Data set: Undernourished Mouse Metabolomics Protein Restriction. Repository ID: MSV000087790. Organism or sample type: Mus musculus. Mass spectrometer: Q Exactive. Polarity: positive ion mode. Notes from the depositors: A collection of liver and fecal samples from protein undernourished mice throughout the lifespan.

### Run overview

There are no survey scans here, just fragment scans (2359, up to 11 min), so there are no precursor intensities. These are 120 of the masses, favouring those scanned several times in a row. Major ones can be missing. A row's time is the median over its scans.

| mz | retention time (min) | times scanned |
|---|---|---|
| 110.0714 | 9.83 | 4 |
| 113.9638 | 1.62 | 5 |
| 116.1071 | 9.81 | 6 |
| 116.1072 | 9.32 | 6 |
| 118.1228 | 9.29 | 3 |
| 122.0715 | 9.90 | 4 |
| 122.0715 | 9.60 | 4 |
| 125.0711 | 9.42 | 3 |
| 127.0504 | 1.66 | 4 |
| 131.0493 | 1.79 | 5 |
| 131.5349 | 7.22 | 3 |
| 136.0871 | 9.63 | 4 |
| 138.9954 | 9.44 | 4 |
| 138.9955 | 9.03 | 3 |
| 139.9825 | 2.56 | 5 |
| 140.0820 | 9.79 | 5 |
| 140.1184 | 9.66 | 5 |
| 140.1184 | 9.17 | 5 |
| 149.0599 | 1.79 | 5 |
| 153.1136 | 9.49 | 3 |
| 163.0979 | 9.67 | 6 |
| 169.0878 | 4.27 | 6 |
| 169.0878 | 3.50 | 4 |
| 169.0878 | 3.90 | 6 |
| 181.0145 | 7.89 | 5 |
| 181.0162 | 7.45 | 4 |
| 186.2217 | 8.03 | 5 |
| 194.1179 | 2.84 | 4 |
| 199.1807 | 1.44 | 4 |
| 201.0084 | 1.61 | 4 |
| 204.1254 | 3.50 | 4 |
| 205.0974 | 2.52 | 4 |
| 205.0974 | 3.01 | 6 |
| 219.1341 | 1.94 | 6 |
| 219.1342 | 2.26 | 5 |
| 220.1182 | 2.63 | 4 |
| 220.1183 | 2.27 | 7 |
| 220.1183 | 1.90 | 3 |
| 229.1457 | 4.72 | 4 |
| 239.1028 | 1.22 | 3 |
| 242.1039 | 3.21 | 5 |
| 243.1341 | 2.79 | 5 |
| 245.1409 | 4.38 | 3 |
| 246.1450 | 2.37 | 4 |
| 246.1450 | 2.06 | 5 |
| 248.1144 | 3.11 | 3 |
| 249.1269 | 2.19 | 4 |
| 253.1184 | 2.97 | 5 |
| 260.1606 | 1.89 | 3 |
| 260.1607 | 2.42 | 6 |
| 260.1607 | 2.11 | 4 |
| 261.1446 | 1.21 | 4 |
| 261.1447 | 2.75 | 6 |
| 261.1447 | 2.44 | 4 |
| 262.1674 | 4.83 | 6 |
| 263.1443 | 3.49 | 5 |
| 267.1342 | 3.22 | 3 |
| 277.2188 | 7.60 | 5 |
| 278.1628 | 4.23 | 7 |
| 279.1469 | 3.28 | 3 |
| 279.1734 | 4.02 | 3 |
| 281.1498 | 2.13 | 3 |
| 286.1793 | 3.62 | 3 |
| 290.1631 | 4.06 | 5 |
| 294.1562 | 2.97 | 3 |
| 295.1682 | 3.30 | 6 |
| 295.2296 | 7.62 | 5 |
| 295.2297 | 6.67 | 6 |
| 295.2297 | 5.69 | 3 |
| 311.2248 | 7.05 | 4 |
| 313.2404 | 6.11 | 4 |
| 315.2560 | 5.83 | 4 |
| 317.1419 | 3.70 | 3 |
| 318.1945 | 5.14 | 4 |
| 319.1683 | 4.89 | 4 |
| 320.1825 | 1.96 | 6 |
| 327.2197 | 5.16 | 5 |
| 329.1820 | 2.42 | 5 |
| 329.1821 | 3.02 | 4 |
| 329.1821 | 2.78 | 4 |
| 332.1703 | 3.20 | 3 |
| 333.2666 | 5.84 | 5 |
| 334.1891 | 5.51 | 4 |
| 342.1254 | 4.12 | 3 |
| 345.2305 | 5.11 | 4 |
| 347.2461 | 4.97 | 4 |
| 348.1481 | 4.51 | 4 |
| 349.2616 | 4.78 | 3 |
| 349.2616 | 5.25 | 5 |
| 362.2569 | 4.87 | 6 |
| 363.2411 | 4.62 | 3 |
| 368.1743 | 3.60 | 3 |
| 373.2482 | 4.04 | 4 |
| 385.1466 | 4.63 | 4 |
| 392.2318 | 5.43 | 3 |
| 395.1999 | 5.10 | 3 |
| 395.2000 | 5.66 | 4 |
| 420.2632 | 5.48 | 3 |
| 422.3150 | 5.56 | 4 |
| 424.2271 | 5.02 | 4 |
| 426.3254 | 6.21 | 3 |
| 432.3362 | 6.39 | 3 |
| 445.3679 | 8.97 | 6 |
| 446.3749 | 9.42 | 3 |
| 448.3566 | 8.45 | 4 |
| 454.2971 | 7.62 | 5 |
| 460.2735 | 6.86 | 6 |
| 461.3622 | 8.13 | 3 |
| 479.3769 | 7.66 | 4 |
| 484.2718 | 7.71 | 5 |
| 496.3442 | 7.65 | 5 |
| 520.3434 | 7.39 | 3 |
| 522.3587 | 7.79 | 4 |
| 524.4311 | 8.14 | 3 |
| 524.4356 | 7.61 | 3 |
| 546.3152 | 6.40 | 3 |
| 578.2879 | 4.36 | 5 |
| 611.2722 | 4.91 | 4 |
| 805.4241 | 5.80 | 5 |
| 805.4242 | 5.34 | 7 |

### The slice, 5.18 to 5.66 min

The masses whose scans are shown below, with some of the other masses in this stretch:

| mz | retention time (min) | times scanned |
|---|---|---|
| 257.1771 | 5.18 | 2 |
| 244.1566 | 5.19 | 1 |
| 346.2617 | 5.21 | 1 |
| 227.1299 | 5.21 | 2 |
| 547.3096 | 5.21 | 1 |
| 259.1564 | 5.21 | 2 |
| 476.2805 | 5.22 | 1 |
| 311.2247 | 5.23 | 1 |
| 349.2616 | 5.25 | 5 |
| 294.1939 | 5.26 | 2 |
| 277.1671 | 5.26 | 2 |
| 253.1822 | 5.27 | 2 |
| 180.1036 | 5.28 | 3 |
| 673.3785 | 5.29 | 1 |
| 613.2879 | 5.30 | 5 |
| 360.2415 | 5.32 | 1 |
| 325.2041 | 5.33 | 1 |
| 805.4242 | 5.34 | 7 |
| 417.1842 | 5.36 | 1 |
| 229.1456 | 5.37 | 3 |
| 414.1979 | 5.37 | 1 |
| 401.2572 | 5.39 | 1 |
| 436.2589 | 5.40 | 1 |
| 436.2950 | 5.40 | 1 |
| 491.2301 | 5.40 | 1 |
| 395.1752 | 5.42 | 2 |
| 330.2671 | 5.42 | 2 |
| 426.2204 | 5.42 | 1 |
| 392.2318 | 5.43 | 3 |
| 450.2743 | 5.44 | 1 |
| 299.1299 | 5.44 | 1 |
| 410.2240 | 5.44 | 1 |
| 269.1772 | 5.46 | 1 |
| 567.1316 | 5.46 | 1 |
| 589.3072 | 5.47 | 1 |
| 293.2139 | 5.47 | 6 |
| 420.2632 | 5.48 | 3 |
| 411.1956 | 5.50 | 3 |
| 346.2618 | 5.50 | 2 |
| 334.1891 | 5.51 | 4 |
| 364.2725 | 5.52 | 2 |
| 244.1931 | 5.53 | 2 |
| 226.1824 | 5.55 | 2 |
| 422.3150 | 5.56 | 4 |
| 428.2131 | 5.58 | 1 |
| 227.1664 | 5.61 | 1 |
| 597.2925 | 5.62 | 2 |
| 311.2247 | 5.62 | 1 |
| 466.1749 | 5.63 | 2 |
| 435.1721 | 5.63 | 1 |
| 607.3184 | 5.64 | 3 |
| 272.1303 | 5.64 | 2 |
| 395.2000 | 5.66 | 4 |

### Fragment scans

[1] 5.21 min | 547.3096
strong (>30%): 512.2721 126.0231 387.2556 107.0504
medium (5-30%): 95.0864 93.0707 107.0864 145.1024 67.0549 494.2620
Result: Tentative composition C26H47N2O8S+. This ion alone may not settle the call. Estimated probability 0.61.
Fragment ions: 67.0549 C5H7+; 93.0707 C7H9+; 95.0864 C7H11+; 107.0504 C7H7O+; 107.0864 C8H11+; 126.0231 C2H8NO3S+; 145.1024 C11H13+; 494.2620 C26H40NO6S+ (2 H2O + NH3 lost); 512.2721 C26H42NO7S+ (H2O + NH3 lost)

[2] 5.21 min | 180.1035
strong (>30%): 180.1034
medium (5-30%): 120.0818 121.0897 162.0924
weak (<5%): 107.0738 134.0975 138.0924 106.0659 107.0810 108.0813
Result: C10H14NO2+; most likely C10H13NO2 as [M+H]+. No structure assigned. Estimated probability 0.81. Class: Pyridines and derivatives.
Fragment ions: 120.0818 C8H10N+ (C2H4O2 lost); 134.0975 C9H12N+ (CH2O2 lost); 138.0924 C8H12NO+ (C2H2O lost); 162.0924 C10H12NO+ (H2O lost); 180.1034 precursor

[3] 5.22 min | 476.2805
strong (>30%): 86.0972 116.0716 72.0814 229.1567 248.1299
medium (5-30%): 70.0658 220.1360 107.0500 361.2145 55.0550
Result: C25H38N3O6+; most likely C25H37N3O6 as [M+H]+. No structure assigned. Estimated probability 0.97. Class: Carboxylic acids and derivatives.
Fragment ions: 55.0550 C4H7+; 70.0658 C4H8N+; 72.0814 C4H10N+; 86.0972 C5H12N+; 107.0500 C7H7O+; 116.0716 C5H10NO2+; 220.1360 C13H18NO2+; 229.1567 C11H21N2O3+; 248.1299 C14H18NO3+; 361.2145 C20H29N2O4+ (C5H9NO2 lost)

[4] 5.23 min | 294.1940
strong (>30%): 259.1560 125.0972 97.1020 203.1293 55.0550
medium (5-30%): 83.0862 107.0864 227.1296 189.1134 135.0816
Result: C13H28NO6+; most likely C13H24O6 as [M+NH4]+. No structure assigned. This scan alone may not settle the call. Estimated probability 0.93.
Fragment ions: 55.0550 C4H7+; 83.0862 C6H11+; 97.1020 C7H13+ (C6H15NO6 lost); 107.0864 C8H11+; 125.0972 C8H13O+; 135.0816 C9H11O+; 189.1134 C9H17O4+ (C4H11NO2 lost); 203.1293 C10H19O4+ (C3H9NO2 lost); 227.1296 C12H19O4+; 259.1560 C13H23O5+ (H2O + NH3 lost)
Ranked candidates for C13H24O6 [M+NH4]+: 0.08 9-O-(2,3-dihydroxypropyl) 1-O-methyl nonanedioate, COC(=O)CCCCCCCC(=O)OCC(O)CO (in silico); 0.03 COC(=O)CCCCCCCC(=O)OC(CO)CO (in silico); 0.89 none of these

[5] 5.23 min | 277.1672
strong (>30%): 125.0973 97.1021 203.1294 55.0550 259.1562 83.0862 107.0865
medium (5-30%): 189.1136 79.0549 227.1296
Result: Elutes with scan 4, and the two masses fit one molecule, C13H24O6, as [M+NH4]+ there and [M+H]+ here. The ion is then C13H25O6+.
Fragment ions: 55.0550 C4H7+; 79.0549 C6H7+; 83.0862 C6H11+ (C7H14O6 lost); 97.1021 C7H13+ (C6H12O6 lost); 107.0865 C8H11+; 125.0973 C8H13O+ (C5H12O5 lost); 189.1136 C9H17O4+ (C4H8O2 lost); 259.1562 C13H23O5+ (H2O lost)

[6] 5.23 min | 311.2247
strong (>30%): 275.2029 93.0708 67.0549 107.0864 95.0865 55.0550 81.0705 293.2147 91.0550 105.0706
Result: The ion is C18H31O4+. Estimated probability 1.00. Class: Fatty Acyls.
Fragment ions: 55.0550 C4H7+; 67.0549 C5H7+; 81.0705 C6H9+; 91.0550 C7H7+; 93.0708 C7H9+; 95.0865 C7H11+; 105.0706 C8H9+; 107.0864 C8H11+; 275.2029 C18H27O2+ (2 H2O lost); 293.2147 C18H29O3+ (H2O lost)

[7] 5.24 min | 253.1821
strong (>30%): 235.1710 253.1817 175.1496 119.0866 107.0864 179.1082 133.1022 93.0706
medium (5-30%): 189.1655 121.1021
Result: C15H25O3+; most likely C15H24O3 as [M+H]+. No structure assigned. Estimated probability 0.75.
Fragment ions: 93.0706 C7H9+ (C8H16O3 lost); 107.0864 C8H11+ (C7H14O3 lost); 119.0866 C9H11+ (C6H14O3 lost); 121.1021 C9H13+ (C6H12O3 lost); 133.1022 C10H13+ (C5H12O3 lost); 175.1496 C13H19+ (C2H6O3 lost); 179.1082 C11H15O2+ (C4H10O lost); 189.1655 C14H21+ (CH2O2 + H2O lost); 235.1710 C15H23O2+ (H2O lost); 253.1817 precursor

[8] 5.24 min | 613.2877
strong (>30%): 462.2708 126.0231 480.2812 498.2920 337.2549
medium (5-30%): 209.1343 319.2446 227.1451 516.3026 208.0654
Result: [M+NH4]+ of C26H45NO10S2; a weak lead is 3-Sulfocholyltaurine, CC(CCC(=O)NCCS(=O)(=O)O)C1CCC2C3C(O)CC4CC(OS(=O)(=O)O)CCC4(C)C3CC(O)C12C or something close to it. Estimated probability 0.52. Class: Steroids and steroid derivatives.
Fragment ions: 126.0231 C2H8NO3S+; 208.0654 C7H14NO4S+; 227.1451 C16H19O+; 498.2920 C23H48NO6S2+ (C3HNO4 lost); 516.3026 C26H46NO7S+ (H3NO3S lost)
Ranked candidates for C26H45NO10S2 [M+NH4]+: 0.26 3-Sulfocholyltaurine, CC(CCC(=O)NCCS(=O)(=O)O)C1CCC2C3C(O)CC4CC(OS(=O)(=O)O)CCC4(C)C3CC(O)C12C; 0.16 CC(CCC(=O)NCCS(=O)(=O)O)C1CCC2C3C(OS(=O)(=O)O)CC4CC(O)CCC4(C)C3CC(O)C12C; 0.58 none of these

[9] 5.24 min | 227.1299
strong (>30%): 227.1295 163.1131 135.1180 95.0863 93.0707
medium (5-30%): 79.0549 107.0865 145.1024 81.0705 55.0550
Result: C12H19O4+; most likely C12H18O4 as [M+H]+. No structure assigned. Estimated probability 0.91.
Fragment ions: 55.0550 C4H7+ (C8H12O4 lost); 79.0549 C6H7+ (C6H12O4 lost); 81.0705 C6H9+ (C6H10O4 lost); 93.0707 C7H9+ (C5H10O4 lost); 95.0863 C7H11+ (C5H8O4 lost); 107.0865 C8H11+ (C4H8O4 lost); 135.1180 C10H15+ (C2H4O4 lost); 145.1024 C11H13+; 163.1131 C11H15O+ (CH2O2 + H2O lost); 227.1295 precursor

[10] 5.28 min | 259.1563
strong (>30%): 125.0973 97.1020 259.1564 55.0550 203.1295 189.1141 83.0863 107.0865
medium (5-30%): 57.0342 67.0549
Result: Elutes with scan 4, and together they fit one molecule, C13H24O6, as [M+NH4]+ there and [M+H-H2O]+ here. That would make the ion C13H23O5+.
Fragment ions: 55.0550 C4H7+; 57.0342 C3H5O+; 67.0549 C5H7+ (C8H16O5 lost); 83.0863 C6H11+ (C7H12O5 lost); 97.1020 C7H13+ (C6H10O5 lost); 107.0865 C8H11+ (C5H12O5 lost); 125.0973 C8H13O+ (C5H10O4 lost); 189.1141 C9H17O4+ (C4H6O lost); 203.1295 C10H19O4+ (C3H4O lost); 259.1564 precursor
Ranked candidates for C13H22O5 [M+H]+: 0.04 COC(=O)CCCCCCCC(=O)OCC1CO1 (in silico); 0.04 9-[(3-methyloxiran-2-yl)methoxy]-9-oxononanoic acid, CC1OC1COC(=O)CCCCCCCC(=O)O; 0.03 10-(oxiran-2-ylmethoxy)-10-oxodecanoic acid, O=C(O)CCCCCCCCC(=O)OCC1CO1; 0.89 none of these

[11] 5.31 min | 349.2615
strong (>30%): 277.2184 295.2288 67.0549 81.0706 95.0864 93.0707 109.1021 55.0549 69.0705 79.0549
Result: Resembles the [M+H]+ spectrum of FA 18:1;O2 (m/z 315.2530); the precursor differs by +H2O2. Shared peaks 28, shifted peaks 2. Ion C18H37O6+, neutral C18H36O6. The link is tentative.
Fragment ions: 55.0549 C4H7+; 67.0549 C5H7+; 69.0705 C5H9+; 79.0549 C6H7+; 81.0706 C6H9+; 93.0707 C7H9+; 95.0864 C7H11+; 109.1021 C8H13+; 295.2288 C18H31O3+ (3 H2O lost)

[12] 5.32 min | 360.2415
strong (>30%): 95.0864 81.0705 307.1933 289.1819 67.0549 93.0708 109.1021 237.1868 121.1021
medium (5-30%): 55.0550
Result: The ion is C18H34NO6+. Estimated probability 1.00.
Fragment ions: 55.0550 C4H7+; 67.0549 C5H7+; 81.0705 C6H9+; 93.0708 C7H9+; 95.0864 C7H11+; 109.1021 C8H13+; 121.1021 C9H13+; 237.1868 C15H25O2+ (C3H9NO4 lost); 289.1819 C18H25O3+; 307.1933 C18H27O4+ (2 H2O + NH3 lost)

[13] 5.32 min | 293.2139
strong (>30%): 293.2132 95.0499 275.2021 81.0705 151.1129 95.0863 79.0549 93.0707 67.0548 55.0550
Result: The ion is C18H29O3+. Estimated probability 1.00. Class: Fatty Acyls.
Fragment ions: 55.0550 C4H7+; 67.0548 C5H7+; 79.0549 C6H7+; 81.0705 C6H9+; 93.0707 C7H9+; 95.0499 C6H7O+ (C12H22O2 lost); 95.0863 C7H11+ (C11H18O3 lost); 151.1129 C10H15O+ (C8H14O2 lost); 275.2021 C18H27O2+ (H2O lost); 293.2132 precursor

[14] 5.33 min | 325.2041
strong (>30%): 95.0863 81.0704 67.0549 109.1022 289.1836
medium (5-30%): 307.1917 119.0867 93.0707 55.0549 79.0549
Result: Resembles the [M+H-H2O]+ spectrum of FA 18:2;O3 (m/z 311.2217); the precursor differs by +O -H2. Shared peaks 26, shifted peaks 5. Ion formula C18H29O5+. The formula is firmer than the structure.
Fragment ions: 55.0549 C4H7+; 67.0549 C5H7+; 79.0549 C6H7+; 81.0704 C6H9+; 93.0707 C7H9+; 95.0863 C7H11+; 109.1022 C8H13+; 119.0867 C9H11+; 289.1836 C18H25O3+ (2 H2O lost); 307.1917 C18H27O4+ (H2O lost)

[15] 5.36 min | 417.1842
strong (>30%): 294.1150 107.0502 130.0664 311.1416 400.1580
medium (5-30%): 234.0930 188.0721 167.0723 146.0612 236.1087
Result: C25H25N2O4+; most likely C25H24N2O4 as [M+H]+. No structure assigned. Estimated probability 0.96.
Fragment ions: 107.0502 C7H7O+; 130.0664 C9H8N+; 146.0612 C9H8NO+; 167.0723 C9H11O3+; 188.0721 C11H10NO2+; 234.0930 C16H12NO+ (C9H13NO3 lost); 236.1087 C16H14NO+ (C9H11NO3 lost); 294.1150 C18H16NO3+ (C7H9NO lost); 400.1580 C25H22NO4+ (NH3 lost)

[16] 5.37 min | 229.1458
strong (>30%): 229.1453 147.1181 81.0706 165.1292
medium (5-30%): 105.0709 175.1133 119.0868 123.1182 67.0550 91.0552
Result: Likely the lipid FA 12:2;O2 (C12H20O4, [M+H]+). This scan alone may not settle the call. Estimated probability 0.78.
Fragment ions: 67.0550 C5H7+ (C7H14O4 lost); 81.0706 C6H9+ (C6H12O4 lost); 91.0552 C7H7+; 105.0709 C8H9+; 119.0868 C9H11+; 123.1182 C9H15+ (C3H6O4 lost); 147.1181 C11H15+; 165.1292 C11H17O+ (CH2O2 + H2O lost); 175.1133 C12H15O+ (3 H2O lost); 229.1453 precursor

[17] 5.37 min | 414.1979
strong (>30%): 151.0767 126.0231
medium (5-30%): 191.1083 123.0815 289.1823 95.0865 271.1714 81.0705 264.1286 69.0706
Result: C20H32NO6S+; most likely C20H31NO6S as [M+H]+. No structure assigned. This scan alone may not settle the call. Estimated probability 0.92.
Fragment ions: 69.0706 C5H9+; 81.0705 C6H9+; 95.0865 C7H11+; 123.0815 C8H11O+; 126.0231 C2H8NO3S+; 151.0767 C9H11O2+; 191.1083 C12H15O2+; 264.1286 C11H22NO4S+ (C9H10O2 lost); 271.1714 C18H23O2+
Ranked candidates for C20H31NO6S [M+H]+: 0.19 Cc1c(O)cc2c(c1C)OC(C)(CCCC(C)C(=O)NCCS(=O)(=O)O)CC2 (in silico); 0.81 none of these

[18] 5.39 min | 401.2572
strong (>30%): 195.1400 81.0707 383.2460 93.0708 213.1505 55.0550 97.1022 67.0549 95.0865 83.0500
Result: The ion is C21H37O7+. Estimated probability 0.99.
Fragment ions: 55.0550 C4H7+; 67.0549 C5H7+; 81.0707 C6H9+; 83.0500 C5H7O+; 93.0708 C7H9+; 95.0865 C7H11+; 97.1022 C7H13+; 195.1400 C12H19O2+; 213.1505 C12H21O3+ (C9H16O4 lost); 383.2460 C21H35O6+ (H2O lost)

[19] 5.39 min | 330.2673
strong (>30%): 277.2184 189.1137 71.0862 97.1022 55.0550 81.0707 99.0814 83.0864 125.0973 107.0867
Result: C18H36NO4+; most likely C18H32O4 as [M+NH4]+. No structure assigned. This scan alone may not settle the call. Estimated probability 0.91.
Fragment ions: 55.0550 C4H7+; 71.0862 C5H11+; 81.0707 C6H9+; 83.0864 C6H11+; 97.1022 C7H13+; 99.0814 C6H11O+; 107.0867 C8H11+; 125.0973 C8H13O+; 189.1137 C9H17O4+ (C9H19N lost); 277.2184 C18H29O2+ (2 H2O + NH3 lost)

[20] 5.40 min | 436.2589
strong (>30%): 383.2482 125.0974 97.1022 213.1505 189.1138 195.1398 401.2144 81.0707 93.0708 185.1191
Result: C20H38NO9+; most likely C20H34O9 as [M+NH4]+. No structure assigned. Estimated probability 0.95.
Fragment ions: 81.0707 C6H9+; 93.0708 C7H9+; 97.1022 C7H13+; 125.0974 C8H13O+; 185.1191 C10H17O3+; 189.1138 C9H17O4+; 195.1398 C12H19O2+; 213.1505 C12H21O3+

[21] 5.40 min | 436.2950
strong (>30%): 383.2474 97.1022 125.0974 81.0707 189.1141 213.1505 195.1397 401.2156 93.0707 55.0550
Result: C21H42NO8+; most likely C21H38O8 as [M+NH4]+. No structure assigned. Estimated probability 0.88. Class: Fatty Acyls.
Fragment ions: 55.0550 C4H7+; 81.0707 C6H9+; 93.0707 C7H9+; 97.1022 C7H13+; 125.0974 C8H13O+; 189.1141 C9H17O4+; 195.1397 C12H19O2+; 213.1505 C12H21O3+; 383.2474 C21H35O6+ (2 H2O + NH3 lost)

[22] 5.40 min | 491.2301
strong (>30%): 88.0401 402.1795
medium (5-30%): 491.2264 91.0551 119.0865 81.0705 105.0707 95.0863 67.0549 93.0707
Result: C22H39N2O6S2+; most likely C22H38N2O6S2 as [M+H]+. No structure assigned. Estimated probability 0.73.
Fragment ions: 67.0549 C5H7+; 81.0705 C6H9+; 88.0401 C3H6NO2+; 91.0551 C7H7+; 93.0707 C7H9+; 95.0863 C7H11+; 105.0707 C8H9+; 119.0865 C9H11+; 402.1795 C19H32NO4S2+ (C3H7NO2 lost); 491.2264 precursor

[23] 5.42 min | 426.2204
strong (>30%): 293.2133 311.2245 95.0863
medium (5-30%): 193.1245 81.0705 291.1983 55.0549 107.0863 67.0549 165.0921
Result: By mass alone: 55.0549 C4H7+.

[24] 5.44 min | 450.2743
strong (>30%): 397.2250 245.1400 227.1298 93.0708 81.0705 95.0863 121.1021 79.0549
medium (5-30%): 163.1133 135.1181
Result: C21H40NO9+; most likely C21H36O9 as [M+NH4]+. No structure assigned. Estimated probability 0.89.
Fragment ions: 79.0549 C6H7+; 81.0705 C6H9+; 93.0708 C7H9+; 95.0863 C7H11+; 121.1021 C9H13+; 135.1181 C10H15+; 163.1133 C11H15O+; 227.1298 C12H19O4+; 245.1400 C12H21O5+; 397.2250 C21H33O7+ (2 H2O + NH3 lost)

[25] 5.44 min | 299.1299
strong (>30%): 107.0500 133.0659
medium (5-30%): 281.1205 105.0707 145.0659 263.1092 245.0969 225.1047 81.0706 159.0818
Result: C18H19O4+; most likely C18H18O4 as [M+H]+. No structure assigned. Estimated probability 0.71.
Fragment ions: 81.0706 C6H9+; 105.0707 C8H9+ (C10H10O4 lost); 107.0500 C7H7O+ (C11H12O3 lost); 133.0659 C9H9O+ (C9H10O3 lost); 145.0659 C10H9O+ (C8H10O3 lost); 159.0818 C11H11O+ (C7H8O3 lost); 245.0969 C18H13O+ (3 H2O lost); 263.1092 C18H15O2+ (2 H2O lost); 281.1205 C18H17O3+ (H2O lost)

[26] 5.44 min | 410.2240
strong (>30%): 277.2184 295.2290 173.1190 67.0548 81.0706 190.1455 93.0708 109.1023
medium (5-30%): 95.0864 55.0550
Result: The ion is C18H36NO7S+. Estimated probability 0.90.
Fragment ions: 55.0550 C4H7+; 67.0548 C5H7+; 81.0706 C6H9+; 93.0708 C7H9+; 95.0864 C7H11+; 109.1023 C8H13+; 173.1190 C9H17O3+; 190.1455 C9H20NO3+; 277.2184 C15H33O2S+ (C3H3NO5 lost)

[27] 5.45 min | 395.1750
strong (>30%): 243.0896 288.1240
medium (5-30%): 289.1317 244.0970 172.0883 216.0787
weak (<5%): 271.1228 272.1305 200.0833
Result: Tentative composition C21H23N4O4+. Estimated probability 0.53.
Fragment ions: 172.0883 C10H10N3+; 216.0787 C11H10N3O2+ (C10H13NO2 lost); 243.0896 C12H11N4O2+ (C9H12O2 lost); 244.0970 C14H14NO3+ (C7H9N3O lost); 288.1240 C16H18NO4+ (C5H5N3 lost); 289.1317 C14H17N4O3+ (C7H6O lost)

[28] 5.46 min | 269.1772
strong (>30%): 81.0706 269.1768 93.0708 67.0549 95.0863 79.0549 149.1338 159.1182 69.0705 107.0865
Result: The ion is C15H25O4+. Estimated probability 1.00.
Fragment ions: 67.0549 C5H7+; 69.0705 C5H9+; 79.0549 C6H7+ (C9H18O4 lost); 81.0706 C6H9+ (C9H16O4 lost); 93.0708 C7H9+ (C8H16O4 lost); 95.0863 C7H11+ (C8H14O4 lost); 107.0865 C8H11+ (C7H14O4 lost); 149.1338 C11H17+ (C4H8O4 lost); 159.1182 C12H15+; 269.1768 precursor

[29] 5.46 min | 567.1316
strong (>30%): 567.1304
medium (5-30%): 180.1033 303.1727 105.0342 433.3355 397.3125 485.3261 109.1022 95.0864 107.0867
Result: Tentative composition C30H24NaO10+. This scan alone may not settle the call. Estimated probability 0.75.
Fragment ions: 95.0864 C7H11+; 105.0342 C7H5O+; 107.0867 C8H11+; 109.1022 C8H13+; 567.1304 precursor

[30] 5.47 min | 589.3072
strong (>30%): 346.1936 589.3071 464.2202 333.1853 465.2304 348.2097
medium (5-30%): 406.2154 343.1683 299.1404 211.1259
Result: C33H41N4O6+; most likely C33H40N4O6 as [M+H]+. No structure assigned. Estimated probability 0.83. Class: Tetrapyrroles and derivatives.
Fragment ions: 211.1259 C14H15N2+; 346.1936 C22H24N3O+; 348.2097 C22H26N3O+; 465.2304 C28H33O6+ (C5H8N4 lost); 589.3071 precursor
Ranked candidates for C33H40N4O6 [M+H]+: 0.10 CC=C1C(=CC2=NC(=Cc3[nH]c(CC4NC(=O)C(CC)=C4C)c(C)c3CCC(=O)O)C(CCC(=O)O)=C2C)NC(=O)C1C (in silico); 0.90 none of these

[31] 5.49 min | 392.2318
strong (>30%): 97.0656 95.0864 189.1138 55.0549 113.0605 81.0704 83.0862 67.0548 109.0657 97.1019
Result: [M+NH4]+ of C18H30O8; best candidate, uncertain: 9-(8-carboxyoctanoylperoxy)-9-oxononanoic acid, O=C(O)CCCCCCCC(=O)OOC(=O)CCCCCCCC(=O)O. Estimated probability 0.55.
Fragment ions: 55.0549 C4H7+; 67.0548 C5H7+; 81.0704 C6H9+; 83.0862 C6H11+; 95.0864 C7H11+; 97.0656 C6H9O+; 97.1019 C7H13+; 109.0657 C7H9O+; 113.0605 C6H9O2+; 189.1138 C9H17O4+
Ranked candidates for C18H30O8 [M+NH4]+: 0.55 9-(8-carboxyoctanoylperoxy)-9-oxononanoic acid, O=C(O)CCCCCCCC(=O)OOC(=O)CCCCCCCC(=O)O; 0.45 none of these

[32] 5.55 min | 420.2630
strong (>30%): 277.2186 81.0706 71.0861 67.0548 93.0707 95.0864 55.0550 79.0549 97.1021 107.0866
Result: C20H38NO8+; most likely C20H34O8 as [M+NH4]+. No structure assigned. This scan alone may not settle the call. Estimated probability 0.81.
Fragment ions: 55.0550 C4H7+; 67.0548 C5H7+; 71.0861 C5H11+; 79.0549 C6H7+; 81.0706 C6H9+; 93.0707 C7H9+; 95.0864 C7H11+; 97.1021 C7H13+; 107.0866 C8H11+; 277.2186 C18H29O2+
Ranked candidates for C20H34O8 [M+NH4]+: 0.12 5S-HETE di-endoperoxide, CCCCCC(O)CCC1OOC(C=CC(O)CCCC(=O)O)C2CC1OO2; 0.88 none of these

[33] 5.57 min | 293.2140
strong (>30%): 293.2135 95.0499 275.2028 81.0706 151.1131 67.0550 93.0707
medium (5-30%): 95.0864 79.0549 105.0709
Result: The ion is C18H29O3+. Estimated probability 0.98. Class: Fatty Acyls. This scan alone may not settle the call.
Fragment ions: 67.0550 C5H7+; 79.0549 C6H7+; 81.0706 C6H9+; 93.0707 C7H9+; 95.0499 C6H7O+ (C12H22O2 lost); 95.0864 C7H11+ (C11H18O3 lost); 105.0709 C8H9+ (C10H20O3 lost); 151.1131 C10H15O+ (C8H14O2 lost); 275.2028 C18H27O2+ (H2O lost); 293.2135 precursor

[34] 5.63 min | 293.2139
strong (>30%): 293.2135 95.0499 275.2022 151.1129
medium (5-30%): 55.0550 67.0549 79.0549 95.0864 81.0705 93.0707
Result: The ion is C18H29O3+. Estimated probability 0.98. Class: Fatty Acyls. This scan alone may not settle the call.
Fragment ions: 55.0550 C4H7+; 67.0549 C5H7+; 79.0549 C6H7+; 81.0705 C6H9+; 93.0707 C7H9+; 95.0499 C6H7O+ (C12H22O2 lost); 95.0864 C7H11+ (C11H18O3 lost); 151.1129 C10H15O+ (C8H14O2 lost); 275.2022 C18H27O2+ (H2O lost); 293.2135 precursor

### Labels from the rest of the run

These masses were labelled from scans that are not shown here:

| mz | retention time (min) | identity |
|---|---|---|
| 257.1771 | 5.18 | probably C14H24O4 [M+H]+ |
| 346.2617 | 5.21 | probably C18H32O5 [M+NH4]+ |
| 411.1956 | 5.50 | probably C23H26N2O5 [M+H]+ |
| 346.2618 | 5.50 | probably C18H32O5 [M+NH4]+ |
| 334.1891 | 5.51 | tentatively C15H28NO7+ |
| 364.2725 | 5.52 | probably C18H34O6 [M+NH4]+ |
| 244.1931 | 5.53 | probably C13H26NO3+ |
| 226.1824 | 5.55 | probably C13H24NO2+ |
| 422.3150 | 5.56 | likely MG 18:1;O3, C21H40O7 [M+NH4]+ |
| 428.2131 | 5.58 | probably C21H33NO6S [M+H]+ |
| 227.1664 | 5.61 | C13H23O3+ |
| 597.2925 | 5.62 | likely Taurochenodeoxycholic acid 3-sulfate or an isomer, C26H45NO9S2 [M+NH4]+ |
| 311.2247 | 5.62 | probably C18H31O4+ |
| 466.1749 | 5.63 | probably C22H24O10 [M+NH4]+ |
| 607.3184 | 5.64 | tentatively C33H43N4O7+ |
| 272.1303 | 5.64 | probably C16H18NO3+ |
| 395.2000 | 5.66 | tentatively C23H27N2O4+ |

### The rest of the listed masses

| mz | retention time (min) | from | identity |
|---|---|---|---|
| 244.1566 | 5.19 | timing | probably [M+NH4]+ of the molecule that gives 227.1299 (C12H18O4) |
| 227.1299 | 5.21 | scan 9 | probably C12H18O4 [M+H]+ |
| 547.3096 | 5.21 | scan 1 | tentatively C26H47N2O8S+ |
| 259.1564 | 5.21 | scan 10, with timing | probably [M+H-H2O]+ of the molecule that gives 294.1939 (C13H24O6) |
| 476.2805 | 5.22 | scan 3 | probably C25H37N3O6 [M+H]+ |
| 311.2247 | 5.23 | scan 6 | C18H31O4+ |
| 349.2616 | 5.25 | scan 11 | probably C18H36O6 [M+H]+ |
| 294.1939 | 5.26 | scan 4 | probably C13H24O6 [M+NH4]+ |
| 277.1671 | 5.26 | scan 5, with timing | probably [M+H]+ of the molecule that gives 294.1939 (C13H24O6) |
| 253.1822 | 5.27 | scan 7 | probably C15H24O3 [M+H]+ |
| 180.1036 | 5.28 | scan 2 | probably C10H13NO2 [M+H]+ |
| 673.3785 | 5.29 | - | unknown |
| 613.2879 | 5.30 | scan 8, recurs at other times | tentatively 3-Sulfocholyltaurine or an isomer, C26H45NO10S2 [M+NH4]+ (perhaps background, or a peak's tail) |
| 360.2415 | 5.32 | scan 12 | C18H34NO6+ |
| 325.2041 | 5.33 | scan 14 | C18H29O5+ |
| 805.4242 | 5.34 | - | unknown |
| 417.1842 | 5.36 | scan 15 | probably C25H24N2O4 [M+H]+ |
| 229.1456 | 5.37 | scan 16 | likely FA 12:2;O2, C12H20O4 [M+H]+ |
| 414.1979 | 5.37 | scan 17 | probably C20H31NO6S [M+H]+ |
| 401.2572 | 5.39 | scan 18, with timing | probably [M+H-H2O]+ of the molecule that gives 436.2950 (C21H38O8) |
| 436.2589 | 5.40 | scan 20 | probably C20H34O9 [M+NH4]+ |
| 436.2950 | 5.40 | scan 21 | probably C21H38O8 [M+NH4]+ |
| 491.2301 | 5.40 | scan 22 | probably C22H38N2O6S2 [M+H]+ |
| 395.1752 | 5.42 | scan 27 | tentatively C21H23N4O4+ |
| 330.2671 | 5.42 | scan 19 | probably C18H32O4 [M+NH4]+ |
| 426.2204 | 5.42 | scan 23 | unknown |
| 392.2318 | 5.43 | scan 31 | tentatively 9-(8-carboxyoctanoylperoxy)-9-oxononanoic acid, C18H30O8 [M+NH4]+ |
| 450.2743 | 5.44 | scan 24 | probably C21H36O9 [M+NH4]+ |
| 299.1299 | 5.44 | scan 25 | probably C18H18O4 [M+H]+ |
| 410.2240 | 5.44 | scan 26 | C18H36NO7S+ |
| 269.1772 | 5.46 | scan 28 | C15H25O4+ |
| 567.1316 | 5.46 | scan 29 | tentatively C30H24NaO10+ |
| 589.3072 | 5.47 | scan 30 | probably C33H40N4O6 [M+H]+ |
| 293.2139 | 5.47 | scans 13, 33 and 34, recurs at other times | C18H29O3+ (perhaps background, or a peak's tail) |
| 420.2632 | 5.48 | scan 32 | probably C20H34O8 [M+NH4]+ |
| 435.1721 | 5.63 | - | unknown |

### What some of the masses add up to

- At 5.21 min, 2 masses probably come from one molecule, C12H18O4: 227.1299 [M+H]+ and 244.1566 [M+NH4]+.
- At 5.26 min, 3 masses probably come from one molecule, C13H24O6: 294.1939 [M+NH4]+, 277.1671 [M+H]+ and 259.1564 [M+H-H2O]+.
- At 5.40 min, 2 masses probably come from one molecule, C21H38O8: 436.2950 [M+NH4]+ and 401.2572 [M+H-H2O]+.